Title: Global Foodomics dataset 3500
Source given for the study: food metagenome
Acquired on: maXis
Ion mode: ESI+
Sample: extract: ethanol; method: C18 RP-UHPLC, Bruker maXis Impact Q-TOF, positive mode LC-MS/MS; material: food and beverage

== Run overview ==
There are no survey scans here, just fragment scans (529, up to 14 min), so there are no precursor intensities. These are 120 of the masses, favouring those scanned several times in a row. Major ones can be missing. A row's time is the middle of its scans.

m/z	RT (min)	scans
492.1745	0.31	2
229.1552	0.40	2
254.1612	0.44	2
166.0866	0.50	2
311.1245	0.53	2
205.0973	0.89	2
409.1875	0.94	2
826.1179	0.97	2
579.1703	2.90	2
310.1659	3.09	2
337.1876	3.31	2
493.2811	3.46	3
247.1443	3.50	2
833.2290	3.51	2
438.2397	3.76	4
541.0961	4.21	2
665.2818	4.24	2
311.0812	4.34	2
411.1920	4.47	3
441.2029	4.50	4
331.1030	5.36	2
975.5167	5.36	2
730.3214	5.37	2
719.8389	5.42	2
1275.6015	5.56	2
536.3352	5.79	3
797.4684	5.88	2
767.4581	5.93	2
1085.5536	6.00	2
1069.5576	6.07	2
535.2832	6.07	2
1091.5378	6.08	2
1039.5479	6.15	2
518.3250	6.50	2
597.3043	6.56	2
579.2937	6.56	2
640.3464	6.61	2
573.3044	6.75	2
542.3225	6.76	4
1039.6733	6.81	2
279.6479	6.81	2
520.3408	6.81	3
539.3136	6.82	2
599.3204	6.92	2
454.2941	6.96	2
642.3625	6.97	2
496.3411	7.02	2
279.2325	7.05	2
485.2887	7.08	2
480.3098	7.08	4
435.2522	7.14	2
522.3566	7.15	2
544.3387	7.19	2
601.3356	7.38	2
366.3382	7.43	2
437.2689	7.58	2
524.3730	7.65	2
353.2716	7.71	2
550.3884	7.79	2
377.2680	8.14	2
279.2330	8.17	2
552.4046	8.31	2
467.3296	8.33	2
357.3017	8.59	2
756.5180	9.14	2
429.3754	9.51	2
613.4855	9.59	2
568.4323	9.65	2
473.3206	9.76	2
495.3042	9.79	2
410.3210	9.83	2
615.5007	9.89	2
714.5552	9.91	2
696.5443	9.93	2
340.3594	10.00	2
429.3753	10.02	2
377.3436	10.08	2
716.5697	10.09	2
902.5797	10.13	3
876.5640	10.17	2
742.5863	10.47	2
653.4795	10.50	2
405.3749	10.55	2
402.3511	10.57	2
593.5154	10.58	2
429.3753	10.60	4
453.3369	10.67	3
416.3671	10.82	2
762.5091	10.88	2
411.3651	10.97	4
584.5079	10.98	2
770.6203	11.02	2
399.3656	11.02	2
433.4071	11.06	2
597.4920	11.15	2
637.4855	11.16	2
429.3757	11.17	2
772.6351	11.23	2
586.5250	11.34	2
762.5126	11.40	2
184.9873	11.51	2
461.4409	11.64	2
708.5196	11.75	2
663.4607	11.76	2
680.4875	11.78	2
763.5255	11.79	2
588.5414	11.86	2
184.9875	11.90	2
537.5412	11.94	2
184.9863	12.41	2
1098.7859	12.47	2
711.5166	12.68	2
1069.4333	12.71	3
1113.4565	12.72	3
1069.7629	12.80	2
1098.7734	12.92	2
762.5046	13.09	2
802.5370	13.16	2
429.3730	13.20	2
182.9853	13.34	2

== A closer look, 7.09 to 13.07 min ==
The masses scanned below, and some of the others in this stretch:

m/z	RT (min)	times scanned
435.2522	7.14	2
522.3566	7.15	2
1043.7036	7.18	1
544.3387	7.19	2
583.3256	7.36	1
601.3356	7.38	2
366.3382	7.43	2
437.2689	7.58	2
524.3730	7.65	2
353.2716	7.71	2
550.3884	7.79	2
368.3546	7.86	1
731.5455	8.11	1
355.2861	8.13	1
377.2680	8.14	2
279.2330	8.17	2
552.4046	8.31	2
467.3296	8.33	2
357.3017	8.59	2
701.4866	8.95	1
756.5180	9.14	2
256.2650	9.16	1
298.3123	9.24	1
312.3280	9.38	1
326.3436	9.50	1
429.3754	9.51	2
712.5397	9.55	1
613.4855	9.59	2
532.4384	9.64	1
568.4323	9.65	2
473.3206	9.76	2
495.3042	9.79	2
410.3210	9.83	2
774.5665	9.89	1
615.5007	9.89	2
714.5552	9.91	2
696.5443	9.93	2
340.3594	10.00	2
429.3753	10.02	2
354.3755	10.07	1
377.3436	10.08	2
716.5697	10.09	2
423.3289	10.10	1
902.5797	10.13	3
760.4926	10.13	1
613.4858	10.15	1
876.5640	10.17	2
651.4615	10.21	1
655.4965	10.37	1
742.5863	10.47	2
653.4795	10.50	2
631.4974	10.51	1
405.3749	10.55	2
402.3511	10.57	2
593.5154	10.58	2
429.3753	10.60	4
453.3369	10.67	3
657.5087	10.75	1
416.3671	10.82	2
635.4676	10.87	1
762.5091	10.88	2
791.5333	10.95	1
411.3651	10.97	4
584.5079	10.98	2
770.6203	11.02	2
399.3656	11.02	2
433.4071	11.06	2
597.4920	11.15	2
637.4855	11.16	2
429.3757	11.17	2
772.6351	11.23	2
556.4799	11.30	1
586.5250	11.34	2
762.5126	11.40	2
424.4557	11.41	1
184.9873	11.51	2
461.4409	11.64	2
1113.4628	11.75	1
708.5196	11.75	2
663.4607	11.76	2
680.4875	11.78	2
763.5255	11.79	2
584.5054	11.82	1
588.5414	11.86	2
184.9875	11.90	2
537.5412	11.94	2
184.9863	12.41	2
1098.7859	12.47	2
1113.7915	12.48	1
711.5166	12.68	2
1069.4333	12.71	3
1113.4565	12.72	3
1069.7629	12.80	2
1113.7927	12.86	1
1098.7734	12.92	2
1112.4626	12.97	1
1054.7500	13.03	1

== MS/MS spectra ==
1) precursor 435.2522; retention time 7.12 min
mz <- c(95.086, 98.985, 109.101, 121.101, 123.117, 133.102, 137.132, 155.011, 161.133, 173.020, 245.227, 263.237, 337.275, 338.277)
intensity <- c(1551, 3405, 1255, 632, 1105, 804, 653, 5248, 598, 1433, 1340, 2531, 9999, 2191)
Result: Tentatively the lipid LPA 18:2 (C21H39O7P, [M+H]+).
Fragment ions: m/z 337.275 C21H37O3+ (loss of H3PO4); m/z 263.237 C18H31O+; m/z 245.227 C18H29+; m/z 173.020 C3H10O6P+; m/z 161.133 C12H17+; m/z 155.011 C3H8O5P+; m/z 137.132 C10H17+; m/z 133.102 C10H13+; m/z 123.117 C9H15+; m/z 121.101 C9H13+; m/z 109.101 C8H13+; m/z 98.985 H4O4P+; m/z 95.086 C7H11+

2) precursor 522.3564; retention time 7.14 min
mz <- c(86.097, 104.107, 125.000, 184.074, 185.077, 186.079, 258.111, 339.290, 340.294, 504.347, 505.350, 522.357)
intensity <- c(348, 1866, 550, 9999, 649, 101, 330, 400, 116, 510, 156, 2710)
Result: [M+H]+ of LPC 18:1, C26H52NO7P (rule-based lipid annotation).
Fragment ions: m/z 522.357 C26H53NO7P+ precursor; m/z 504.347 C26H51NO6P+ (loss of H2O); m/z 339.290 C21H39O3+; m/z 184.074 C5H15NO4P+; m/z 125.000 C2H6O4P+; m/z 104.107 C5H14NO+

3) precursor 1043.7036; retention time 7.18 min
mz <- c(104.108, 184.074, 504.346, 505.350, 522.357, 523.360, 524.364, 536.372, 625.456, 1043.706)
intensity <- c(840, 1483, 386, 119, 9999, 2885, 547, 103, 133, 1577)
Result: Elutes with scan 2, and the two masses fit one molecule, C26H52NO7P, as [M+H]+ there and [2M+H]+ here. That would make the ion C52H105N2O14P2+.

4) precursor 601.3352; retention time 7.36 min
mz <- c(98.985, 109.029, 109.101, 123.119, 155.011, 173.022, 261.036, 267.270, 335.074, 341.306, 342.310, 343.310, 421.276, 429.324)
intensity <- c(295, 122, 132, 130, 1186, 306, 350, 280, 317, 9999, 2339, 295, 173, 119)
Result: Probably LPI 18:0, C27H53O12P, as [M+H]+.
Fragment ions: m/z 341.306 C21H41O3+; m/z 155.011 C3H8O5P+

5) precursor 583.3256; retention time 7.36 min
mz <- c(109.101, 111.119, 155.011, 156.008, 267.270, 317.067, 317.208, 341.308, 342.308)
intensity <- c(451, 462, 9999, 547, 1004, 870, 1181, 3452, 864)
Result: Probably LPI 18:0, C27H53O12P, as [M+H-H2O]+.
Fragment ions: m/z 267.270 C18H35O+; m/z 155.011 C3H8O5P+; m/z 109.101 C8H13+

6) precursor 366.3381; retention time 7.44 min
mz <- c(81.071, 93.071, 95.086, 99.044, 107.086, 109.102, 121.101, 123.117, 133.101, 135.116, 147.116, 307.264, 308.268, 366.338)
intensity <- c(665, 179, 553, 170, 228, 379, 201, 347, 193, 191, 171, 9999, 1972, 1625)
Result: C23H44NO2+; most likely C23H44NO2 as [M]+. No structure assigned.
Fragment ions: m/z 366.338 C23H44NO2+ precursor; m/z 307.264 C20H35O2+ (loss of C3H9N); m/z 95.086 C7H11+; m/z 81.071 C6H9+

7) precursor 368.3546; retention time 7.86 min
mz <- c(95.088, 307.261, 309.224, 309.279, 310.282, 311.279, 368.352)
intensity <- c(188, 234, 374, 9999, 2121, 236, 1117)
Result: Best ion formula, uncertain: C23H46NO2+. A better scan would help confirm this.
Fragment ions: m/z 368.352 C23H46NO2+ precursor; m/z 309.279 C20H37O2+ (loss of C3H9N)

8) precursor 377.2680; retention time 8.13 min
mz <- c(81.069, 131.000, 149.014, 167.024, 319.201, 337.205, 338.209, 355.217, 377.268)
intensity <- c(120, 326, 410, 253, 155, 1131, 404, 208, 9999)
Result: Ion formula C21H38NaO4+; adduct and structure open. This ion alone may not settle the call.

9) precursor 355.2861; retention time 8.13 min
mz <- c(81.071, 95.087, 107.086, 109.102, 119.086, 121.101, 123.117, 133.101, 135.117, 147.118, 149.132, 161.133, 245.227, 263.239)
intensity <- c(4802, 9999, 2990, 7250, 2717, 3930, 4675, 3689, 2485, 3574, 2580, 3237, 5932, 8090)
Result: C21H39O4+; most likely C21H38O4 as [M+H]+. No structure assigned.
Fragment ions: m/z 263.239 C18H31O+ (loss of C3H8O3); m/z 245.227 C18H29+; m/z 161.133 C12H17+; m/z 149.132 C11H17+; m/z 147.118 C11H15+; m/z 135.117 C10H15+; m/z 133.101 C10H13+; m/z 123.117 C9H15+; m/z 121.101 C9H13+; m/z 119.086 C9H11+; m/z 109.102 C8H13+; m/z 107.086 C8H11+; m/z 95.087 C7H11+; m/z 81.071 C6H9+

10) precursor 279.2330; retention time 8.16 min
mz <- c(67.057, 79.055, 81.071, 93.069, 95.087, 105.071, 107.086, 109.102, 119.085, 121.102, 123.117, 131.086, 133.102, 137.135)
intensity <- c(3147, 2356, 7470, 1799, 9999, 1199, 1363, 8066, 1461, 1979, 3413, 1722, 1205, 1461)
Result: Probably FA 18:3, C18H30O2, as [M+H]+.
Fragment ions: m/z 133.102 C10H13+; m/z 131.086 C10H11+; m/z 123.117 C9H15+; m/z 121.102 C9H13+; m/z 119.085 C9H11+; m/z 109.102 C8H13+; m/z 107.086 C8H11+; m/z 105.071 C8H9+; m/z 95.087 C7H11+; m/z 93.069 C7H9+

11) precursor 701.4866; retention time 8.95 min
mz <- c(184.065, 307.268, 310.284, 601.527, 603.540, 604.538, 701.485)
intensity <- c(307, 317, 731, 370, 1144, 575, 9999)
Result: Best ion formula, uncertain: C36H70NaO11+. This ion alone may not settle the call.

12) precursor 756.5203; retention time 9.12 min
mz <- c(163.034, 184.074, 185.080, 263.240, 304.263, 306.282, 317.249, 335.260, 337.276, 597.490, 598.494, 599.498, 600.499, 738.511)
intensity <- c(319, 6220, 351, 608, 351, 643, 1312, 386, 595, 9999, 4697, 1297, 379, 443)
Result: Tentatively the lipid PE 36:4;O (C41H74NO9P, [M+H]+).
Fragment ions: m/z 738.511 C41H73NO8P+ (loss of H2O); m/z 337.276 C21H37O3+; m/z 317.249 C21H33O2+; m/z 184.074 C5H15NO4P+

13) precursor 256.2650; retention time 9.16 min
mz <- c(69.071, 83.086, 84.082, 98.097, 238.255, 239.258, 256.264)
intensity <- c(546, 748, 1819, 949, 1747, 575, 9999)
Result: Ion formula C16H34NO+; adduct and structure open. A better scan would help confirm this.

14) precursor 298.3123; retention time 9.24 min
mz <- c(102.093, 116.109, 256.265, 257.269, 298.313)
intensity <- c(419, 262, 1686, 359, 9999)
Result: C19H40NO+; most likely C19H39NO as [M+H]+. No structure assigned. Class: Fatty Acyls. A better scan would help confirm this.
Structure candidates for C19H39NO [M+H]+, most likely first: 0.10 Hexadecanoic acid propylamide, CCCCCCCCCCCCCCCC(=O)NCCC; 0.90 not listed
Fragment ions: m/z 298.313 C19H40NO+ precursor; m/z 256.265 C16H34NO+ (loss of C3H6)

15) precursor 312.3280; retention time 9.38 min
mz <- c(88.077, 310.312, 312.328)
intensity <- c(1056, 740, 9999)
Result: Ion formula C20H42NO+; adduct and structure open. A better scan would help confirm this.

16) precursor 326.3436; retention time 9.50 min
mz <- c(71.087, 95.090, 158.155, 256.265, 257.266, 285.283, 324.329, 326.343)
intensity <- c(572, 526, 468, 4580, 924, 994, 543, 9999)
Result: [M+H]+ of C21H43NO; a weak lead is amylamine-C16:0, CCCCCCCCCCCCCCCC(=O)NCCCCC or something close to it. A better scan would help confirm this.
Fragment ions: m/z 326.343 C21H44NO+ precursor; m/z 256.265 C16H34NO+ (loss of C5H10); m/z 158.155 C9H20NO+; m/z 71.087 C5H11+

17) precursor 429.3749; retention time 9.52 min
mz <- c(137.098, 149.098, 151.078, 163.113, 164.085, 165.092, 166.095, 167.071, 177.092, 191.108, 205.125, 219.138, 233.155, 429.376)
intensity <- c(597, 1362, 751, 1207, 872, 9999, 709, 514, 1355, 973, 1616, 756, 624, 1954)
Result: Ion formula C29H49O2+; adduct and structure open. Class: Prenol lipids. A better scan would help confirm this.
Fragment ions: m/z 429.376 C29H49O2+ precursor; m/z 233.155 C15H21O2+; m/z 219.138 C14H19O2+; m/z 191.108 C12H15O2+; m/z 177.092 C11H13O2+; m/z 165.092 C10H13O2+

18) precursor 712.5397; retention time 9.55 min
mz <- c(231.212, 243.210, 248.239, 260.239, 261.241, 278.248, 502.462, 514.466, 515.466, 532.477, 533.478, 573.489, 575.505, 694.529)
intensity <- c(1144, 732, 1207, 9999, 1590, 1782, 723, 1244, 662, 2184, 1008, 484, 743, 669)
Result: Tentatively the lipid HexCer 34:3;O3 (C40H73NO9, [M+H]+).
Fragment ions: m/z 694.529 C40H72NO8+ (loss of H2O); m/z 575.505 C37H67O4+; m/z 573.489 C37H65O4+; m/z 532.477 C34H62NO3+; m/z 515.466 C31H63O5+; m/z 514.466 C34H60NO2+; m/z 502.462 C33H60NO2+; m/z 278.248 C18H32NO+; m/z 260.239 C18H30N+; m/z 248.239 C17H30N+; m/z 243.210 C18H27+; m/z 231.212 C17H27+

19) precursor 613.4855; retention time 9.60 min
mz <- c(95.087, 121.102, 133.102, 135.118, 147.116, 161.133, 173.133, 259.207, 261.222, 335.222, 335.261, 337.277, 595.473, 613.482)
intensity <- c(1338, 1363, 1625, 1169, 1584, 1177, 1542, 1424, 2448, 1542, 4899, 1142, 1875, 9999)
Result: Ion formula C39H65O5+; adduct and structure open. Class: Glycerolipids.
Fragment ions: m/z 613.482 C39H65O5+ precursor; m/z 595.473 C39H63O4+ (loss of H2O); m/z 335.222 C20H31O4+; m/z 261.222 C18H29O+; m/z 259.207 C18H27O+; m/z 173.133 C13H17+; m/z 161.133 C12H17+; m/z 147.116 C11H15+; m/z 135.118 C10H15+; m/z 133.102 C10H13+; m/z 121.102 C9H13+; m/z 95.087 C7H11+

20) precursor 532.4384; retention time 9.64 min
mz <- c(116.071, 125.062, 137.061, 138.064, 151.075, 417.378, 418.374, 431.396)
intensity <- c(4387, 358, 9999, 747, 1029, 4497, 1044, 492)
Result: Best ion formula, uncertain: C33H58NO4+.
Fragment ions: m/z 151.075 C9H11O2+; m/z 137.061 C8H9O2+; m/z 116.071 C5H10NO2+

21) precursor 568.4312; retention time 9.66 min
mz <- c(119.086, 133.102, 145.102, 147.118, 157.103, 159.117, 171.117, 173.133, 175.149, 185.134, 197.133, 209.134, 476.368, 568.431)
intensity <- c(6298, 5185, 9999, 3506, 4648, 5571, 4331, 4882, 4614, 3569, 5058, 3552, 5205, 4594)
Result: Fragments with one fitting formula: 173.133 C13H17+, 171.117 C13H15+, 159.117 C12H15+, 145.102 C11H13+, 133.102 C10H13+, 119.086 C9H11+.

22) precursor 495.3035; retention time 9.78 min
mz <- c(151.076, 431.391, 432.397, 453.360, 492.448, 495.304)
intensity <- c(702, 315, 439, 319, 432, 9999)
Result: Best ion formula, uncertain: C33H39N2O2+. A better scan would help confirm this.

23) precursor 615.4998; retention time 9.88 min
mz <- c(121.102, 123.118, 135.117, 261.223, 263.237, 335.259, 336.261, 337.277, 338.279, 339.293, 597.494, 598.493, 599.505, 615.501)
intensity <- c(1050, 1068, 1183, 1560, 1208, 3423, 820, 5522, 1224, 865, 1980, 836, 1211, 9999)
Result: Ion formula C39H67O5+; adduct and structure open.

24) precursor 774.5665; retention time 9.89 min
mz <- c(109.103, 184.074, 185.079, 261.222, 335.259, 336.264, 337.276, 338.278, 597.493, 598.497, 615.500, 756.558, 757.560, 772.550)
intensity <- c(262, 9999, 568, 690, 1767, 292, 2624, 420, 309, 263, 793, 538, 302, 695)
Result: Tentatively the lipid PC 34:2;O (C42H80NO9P, [M+H]+).
Fragment ions: m/z 756.558 C42H79NO8P+ (loss of H2O); m/z 615.500 C39H67O5+; m/z 337.276 C21H37O3+; m/z 335.259 C21H35O3+; m/z 261.222 C18H29O+; m/z 184.074 C5H15NO4P+

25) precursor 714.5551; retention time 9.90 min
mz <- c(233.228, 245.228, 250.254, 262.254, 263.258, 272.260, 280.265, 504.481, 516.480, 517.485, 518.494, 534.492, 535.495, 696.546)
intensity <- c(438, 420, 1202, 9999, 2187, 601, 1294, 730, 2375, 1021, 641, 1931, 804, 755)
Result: Tentatively the lipid HexCer 34:2;O3 (C40H75NO9, [M+H]+).
Fragment ions: m/z 696.546 C40H74NO8+ (loss of H2O); m/z 534.492 C34H64NO3+; m/z 518.494 C34H64NO2+; m/z 516.480 C34H62NO2+; m/z 504.481 C33H62NO2+; m/z 280.265 C18H34NO+; m/z 272.260 C16H34NO2+; m/z 262.254 C18H32N+; m/z 250.254 C17H32N+; m/z 245.228 C18H29+; m/z 233.228 C17H29+

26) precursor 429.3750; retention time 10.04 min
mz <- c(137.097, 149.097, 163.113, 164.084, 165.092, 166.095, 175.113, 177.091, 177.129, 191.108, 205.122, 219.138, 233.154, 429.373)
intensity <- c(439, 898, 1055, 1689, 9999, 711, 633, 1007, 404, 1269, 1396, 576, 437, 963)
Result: C29H49O2+; most likely C29H48O2 as [M+H]+. No structure assigned. Class: Prenol lipids.
Fragment ions: m/z 429.373 C29H49O2+ precursor; m/z 233.154 C15H21O2+; m/z 219.138 C14H19O2+; m/z 205.122 C13H17O2+; m/z 191.108 C12H15O2+; m/z 177.091 C11H13O2+; m/z 165.092 C10H13O2+; m/z 164.084 C10H12O2+•; m/z 163.113 C11H15O+; m/z 149.097 C10H13O+; m/z 137.097 C9H13O+

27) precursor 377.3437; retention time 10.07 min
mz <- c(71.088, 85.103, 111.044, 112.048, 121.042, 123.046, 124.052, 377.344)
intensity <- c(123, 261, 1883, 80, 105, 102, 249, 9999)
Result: Likely 5-Nonadecylresorcinol, CCCCCCCCCCCCCCCCCCCc1cc(O)cc(O)c1 or a close isomer (C25H44O2, [M+H]+). Class: Phenols.
Fragment ions: m/z 377.344 C25H45O2+ precursor; m/z 124.052 C7H8O2+•; m/z 111.044 C6H7O2+

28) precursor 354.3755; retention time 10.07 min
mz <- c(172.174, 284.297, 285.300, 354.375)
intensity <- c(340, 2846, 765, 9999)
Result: Best ion formula, uncertain: C23H48NO+.
Structure candidates for C23H47NO [M+H]+, most likely first: 0.08 N-(3-methylbutyl)octadecanamide, CCCCCCCCCCCCCCCCCC(=O)NCCC(C)C; 0.07 amylamine-C18:0, CCCCCCCCCCCCCCCCCC(=O)NCCCCC; 0.06 N-pentan-3-yloctadecanamide, CCCCCCCCCCCCCCCCCC(=O)NC(CC)CC; 0.03 N-(3-methylbutan-2-yl)octadecanamide, CCCCCCCCCCCCCCCCCC(=O)NC(C)C(C)C; 0.76 not listed
Fragment ions: m/z 354.375 C23H48NO+ precursor; m/z 284.297 C18H38NO+ (loss of C5H10)

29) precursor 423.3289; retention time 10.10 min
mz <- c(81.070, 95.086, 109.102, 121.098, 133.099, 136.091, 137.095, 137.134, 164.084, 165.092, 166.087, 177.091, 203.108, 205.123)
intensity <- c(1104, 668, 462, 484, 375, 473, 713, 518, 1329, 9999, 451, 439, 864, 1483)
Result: Best ion formula, uncertain: C29H43O2+. Class: Prenol lipids.
Structure candidates, most likely first: 0.07 Vatiquinone, CC(C)=CCCC(C)=CCCC(C)=CCCC(C)(O)CCC1=C(C)C(=O)C(C)=C(C)C1=O as [M+H-H2O]+; 0.06 CC(C=CC1C(C)CCCC1(C)C)=CC=CC1(C)CCc2c(C)c(O)c(C)c(C)c2O1 as [M+H]+; 0.04 CC(C)=CCCC(C)=CCCC(C)=CC=CC1(C)CCc2c(C)c(O)c(C)c(C)c2O1 as [M+H]+ (in silico); 0.83 not listed
Fragment ions: m/z 205.123 C13H17O2+; m/z 203.108 C13H15O2+; m/z 177.091 C11H13O2+; m/z 165.092 C10H13O2+; m/z 164.084 C10H12O2+•; m/z 109.102 C8H13+; m/z 95.086 C7H11+; m/z 81.070 C6H9+

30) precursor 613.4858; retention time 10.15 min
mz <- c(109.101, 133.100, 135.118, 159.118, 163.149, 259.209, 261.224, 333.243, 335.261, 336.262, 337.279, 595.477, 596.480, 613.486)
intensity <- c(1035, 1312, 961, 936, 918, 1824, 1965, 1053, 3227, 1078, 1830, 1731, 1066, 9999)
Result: Ion formula C39H65O5+; adduct and structure open. A better scan would help confirm this.

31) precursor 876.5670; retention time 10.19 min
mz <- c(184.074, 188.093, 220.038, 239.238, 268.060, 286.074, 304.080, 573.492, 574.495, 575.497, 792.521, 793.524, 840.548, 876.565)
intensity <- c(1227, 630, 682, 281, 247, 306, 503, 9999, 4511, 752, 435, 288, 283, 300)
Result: Best ion formula, uncertain: C45H83NO13P+. This ion alone may not settle the call.
Fragment ions: m/z 876.565 C45H83NO13P+ precursor; m/z 792.521 C44H75NO9P+; m/z 573.492 C37H65O4+; m/z 304.080 C8H19NO9P+; m/z 220.038 C7H11NO5P+; m/z 184.074 C5H15NO4P+

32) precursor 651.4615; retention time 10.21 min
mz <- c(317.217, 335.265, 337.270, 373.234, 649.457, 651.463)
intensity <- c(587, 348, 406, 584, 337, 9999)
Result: Best ion formula, uncertain: C39H64NaO6+. A better scan would help confirm this.

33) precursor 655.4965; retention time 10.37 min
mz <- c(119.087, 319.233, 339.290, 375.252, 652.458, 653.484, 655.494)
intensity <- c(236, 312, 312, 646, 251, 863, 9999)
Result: Best ion formula, uncertain: C39H68NaO6+. A better scan would help confirm this.

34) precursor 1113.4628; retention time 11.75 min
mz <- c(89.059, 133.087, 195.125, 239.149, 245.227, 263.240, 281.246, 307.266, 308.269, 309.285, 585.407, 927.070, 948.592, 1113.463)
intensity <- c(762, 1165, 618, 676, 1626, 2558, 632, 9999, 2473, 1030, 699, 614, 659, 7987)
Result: Fragments with one fitting formula: 89.059 C4H9O2+.

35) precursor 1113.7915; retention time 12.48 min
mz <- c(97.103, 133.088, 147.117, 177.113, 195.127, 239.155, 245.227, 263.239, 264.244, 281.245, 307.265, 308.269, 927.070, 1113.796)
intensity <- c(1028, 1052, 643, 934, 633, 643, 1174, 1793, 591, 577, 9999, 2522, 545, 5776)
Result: Fragments with one fitting formula: 147.117 C11H15+.

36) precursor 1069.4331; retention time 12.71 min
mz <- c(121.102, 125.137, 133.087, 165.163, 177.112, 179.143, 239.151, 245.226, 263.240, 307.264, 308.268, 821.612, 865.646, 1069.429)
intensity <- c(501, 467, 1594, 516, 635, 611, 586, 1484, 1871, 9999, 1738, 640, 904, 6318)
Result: Fragments with one fitting formula: 165.163 C12H21+, 121.102 C9H13+.

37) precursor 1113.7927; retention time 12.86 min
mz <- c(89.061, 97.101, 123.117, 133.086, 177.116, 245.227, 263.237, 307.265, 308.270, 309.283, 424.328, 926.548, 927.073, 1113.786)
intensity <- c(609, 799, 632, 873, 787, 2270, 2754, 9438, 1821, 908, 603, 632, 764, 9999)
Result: Fragments with one fitting formula: 133.086 C6H13O3+, 123.117 C9H15+, 97.101 C7H13+.

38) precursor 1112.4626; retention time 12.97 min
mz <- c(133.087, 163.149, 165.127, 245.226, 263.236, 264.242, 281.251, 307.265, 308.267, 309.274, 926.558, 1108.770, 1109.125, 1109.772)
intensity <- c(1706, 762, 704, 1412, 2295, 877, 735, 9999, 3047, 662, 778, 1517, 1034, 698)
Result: Fragments with one fitting formula: 163.149 C12H19+, 133.087 C6H13O3+. Possible markers: 133.087 (polyethylene glycol unit).

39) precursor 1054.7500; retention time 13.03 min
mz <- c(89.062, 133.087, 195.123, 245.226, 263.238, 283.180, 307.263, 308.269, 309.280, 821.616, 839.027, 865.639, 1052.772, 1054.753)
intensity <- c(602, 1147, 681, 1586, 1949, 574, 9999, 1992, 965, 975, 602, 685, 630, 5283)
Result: Fragments with one fitting formula: 133.087 C6H13O3+.

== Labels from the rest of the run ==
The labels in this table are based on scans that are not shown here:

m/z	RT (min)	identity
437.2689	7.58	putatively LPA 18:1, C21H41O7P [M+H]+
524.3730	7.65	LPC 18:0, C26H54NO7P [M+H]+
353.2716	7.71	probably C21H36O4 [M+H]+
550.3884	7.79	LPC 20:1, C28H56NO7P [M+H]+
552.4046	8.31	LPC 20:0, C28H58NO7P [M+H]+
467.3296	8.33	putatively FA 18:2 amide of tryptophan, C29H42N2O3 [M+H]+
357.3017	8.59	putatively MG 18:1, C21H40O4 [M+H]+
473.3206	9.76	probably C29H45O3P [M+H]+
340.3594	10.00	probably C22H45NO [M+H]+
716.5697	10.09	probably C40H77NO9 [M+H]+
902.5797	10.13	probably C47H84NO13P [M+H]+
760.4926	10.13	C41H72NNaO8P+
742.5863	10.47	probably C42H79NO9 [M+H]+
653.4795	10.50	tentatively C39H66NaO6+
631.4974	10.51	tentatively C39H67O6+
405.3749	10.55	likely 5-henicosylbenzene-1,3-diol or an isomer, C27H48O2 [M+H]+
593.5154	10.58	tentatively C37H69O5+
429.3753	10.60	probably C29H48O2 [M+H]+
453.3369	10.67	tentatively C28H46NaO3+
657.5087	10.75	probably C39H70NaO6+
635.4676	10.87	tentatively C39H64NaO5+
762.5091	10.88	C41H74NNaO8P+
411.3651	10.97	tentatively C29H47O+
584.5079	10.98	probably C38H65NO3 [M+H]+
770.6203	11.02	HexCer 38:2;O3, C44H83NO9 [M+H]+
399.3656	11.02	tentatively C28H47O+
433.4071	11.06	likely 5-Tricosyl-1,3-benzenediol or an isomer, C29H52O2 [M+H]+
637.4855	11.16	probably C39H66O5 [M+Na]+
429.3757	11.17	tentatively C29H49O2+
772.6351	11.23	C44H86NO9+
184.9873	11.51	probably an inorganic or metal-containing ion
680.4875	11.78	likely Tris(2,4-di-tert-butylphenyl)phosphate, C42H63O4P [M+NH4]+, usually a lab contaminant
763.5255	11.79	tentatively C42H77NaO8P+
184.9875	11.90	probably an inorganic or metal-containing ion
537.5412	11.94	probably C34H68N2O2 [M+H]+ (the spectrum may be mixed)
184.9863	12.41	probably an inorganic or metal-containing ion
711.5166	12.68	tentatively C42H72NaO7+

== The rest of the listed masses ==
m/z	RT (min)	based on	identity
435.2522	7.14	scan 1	tentatively LPA 18:2, C21H39O7P [M+H]+
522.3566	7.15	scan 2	LPC 18:1, C26H52NO7P [M+H]+
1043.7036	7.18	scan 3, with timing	probably [2M+H]+ of the molecule that gives 522.3566 (LPC 18:1)
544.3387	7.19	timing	probably [M+Na]+ of the molecule that gives 522.3566 (LPC 18:1)
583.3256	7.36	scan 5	likely LPI 18:0, C27H53O12P [M+H-H2O]+
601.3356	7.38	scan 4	likely LPI 18:0, C27H53O12P [M+H]+
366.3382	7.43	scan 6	probably C23H44NO2 [M]+
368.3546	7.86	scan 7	tentatively C23H46NO2+
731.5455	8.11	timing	probably [2M+Na]+ of the molecule that gives 355.2861 (C21H38O4)
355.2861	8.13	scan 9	probably C21H38O4 [M+H]+
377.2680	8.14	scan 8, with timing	probably [M+Na]+ of the molecule that gives 355.2861 (C21H38O4)
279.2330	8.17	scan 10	likely FA 18:3, C18H30O2 [M+H]+
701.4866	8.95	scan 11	tentatively C36H70NaO11+
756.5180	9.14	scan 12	tentatively PE 36:4;O, C41H74NO9P [M+H]+
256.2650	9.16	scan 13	probably C16H34NO+
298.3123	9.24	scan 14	probably C19H39NO [M+H]+
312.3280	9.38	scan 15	probably C20H42NO+
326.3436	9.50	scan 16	tentatively amylamine-C16:0 or an isomer, C21H43NO [M+H]+, usually a lab contaminant
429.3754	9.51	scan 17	probably C29H49O2+
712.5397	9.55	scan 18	tentatively HexCer 34:3;O3, C40H73NO9 [M+H]+
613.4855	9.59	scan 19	C39H65O5+
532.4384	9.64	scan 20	tentatively C33H58NO4+
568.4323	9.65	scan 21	unknown
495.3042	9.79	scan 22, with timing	tentatively C33H39N2O2+, though it may just be [M+Na]+ of the molecule that gives 473.3206 (C29H45O3P)
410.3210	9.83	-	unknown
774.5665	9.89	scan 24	tentatively PC 34:2;O, C42H80NO9P [M+H]+
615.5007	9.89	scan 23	probably C39H67O5+
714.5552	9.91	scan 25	tentatively HexCer 34:2;O3, C40H75NO9 [M+H]+
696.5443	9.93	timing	probably [M+H-H2O]+ of the molecule that gives 714.5552 (tentatively HexCer 34:2;O3)
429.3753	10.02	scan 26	probably C29H48O2 [M+H]+
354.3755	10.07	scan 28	tentatively C23H48NO+
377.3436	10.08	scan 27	likely 5-Nonadecylresorcinol or an isomer, C25H44O2 [M+H]+
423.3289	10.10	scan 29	tentatively C29H43O2+
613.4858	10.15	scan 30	probably C39H65O5+
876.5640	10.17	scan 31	tentatively C45H83NO13P+
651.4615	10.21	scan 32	tentatively C39H64NaO6+
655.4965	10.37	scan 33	tentatively C39H68NaO6+
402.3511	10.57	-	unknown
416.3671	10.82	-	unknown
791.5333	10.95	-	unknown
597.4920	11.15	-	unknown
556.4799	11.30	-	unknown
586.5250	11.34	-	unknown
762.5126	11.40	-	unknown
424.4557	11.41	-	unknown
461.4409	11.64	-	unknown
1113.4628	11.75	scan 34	unknown
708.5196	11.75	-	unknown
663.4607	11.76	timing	probably [M+H]+ of the molecule that gives 680.4875 (likely Tris(2,4-di-tert-butylphenyl)phosphate), usually a lab contaminant
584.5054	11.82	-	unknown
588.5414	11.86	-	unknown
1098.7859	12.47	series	likely a PEG-type polymer or detergent, one of a series with steps of C2H4O
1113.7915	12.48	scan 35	unknown
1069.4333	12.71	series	likely a PEG-type polymer or detergent, one of a series with steps of C2H4O
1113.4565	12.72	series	likely a PEG-type polymer or detergent, one of a series with steps of C2H4O
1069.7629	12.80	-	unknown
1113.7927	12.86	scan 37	unknown
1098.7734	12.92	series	likely a PEG-type polymer or detergent, one of a series with steps of C2H4O
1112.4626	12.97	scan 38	unknown
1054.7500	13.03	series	likely a PEG-type polymer or detergent, one of a series with steps of C2H4O

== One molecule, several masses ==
- At 7.15 min, 3 masses probably come from one molecule, LPC 18:1 (C26H52NO7P): 522.3566 [M+H]+, 544.3387 [M+Na]+ and 1043.7036 [2M+H]+.
- At 8.13 min, 3 masses probably come from one molecule, C21H38O4: 355.2861 [M+H]+, 377.2680 [M+Na]+ and 731.5455 [2M+Na]+.
- At 9.91 min, 2 masses probably come from one molecule, tentatively HexCer 34:2;O3 (C40H75NO9): 714.5552 [M+H]+ and 696.5443 [M+H-H2O]+.
- At 11.78 min, 2 masses probably come from one molecule, likely Tris(2,4-di-tert-butylphenyl)phosphate (C42H63O4P), usually a lab contaminant: 680.4875 [M+NH4]+ and 663.4607 [M+H]+.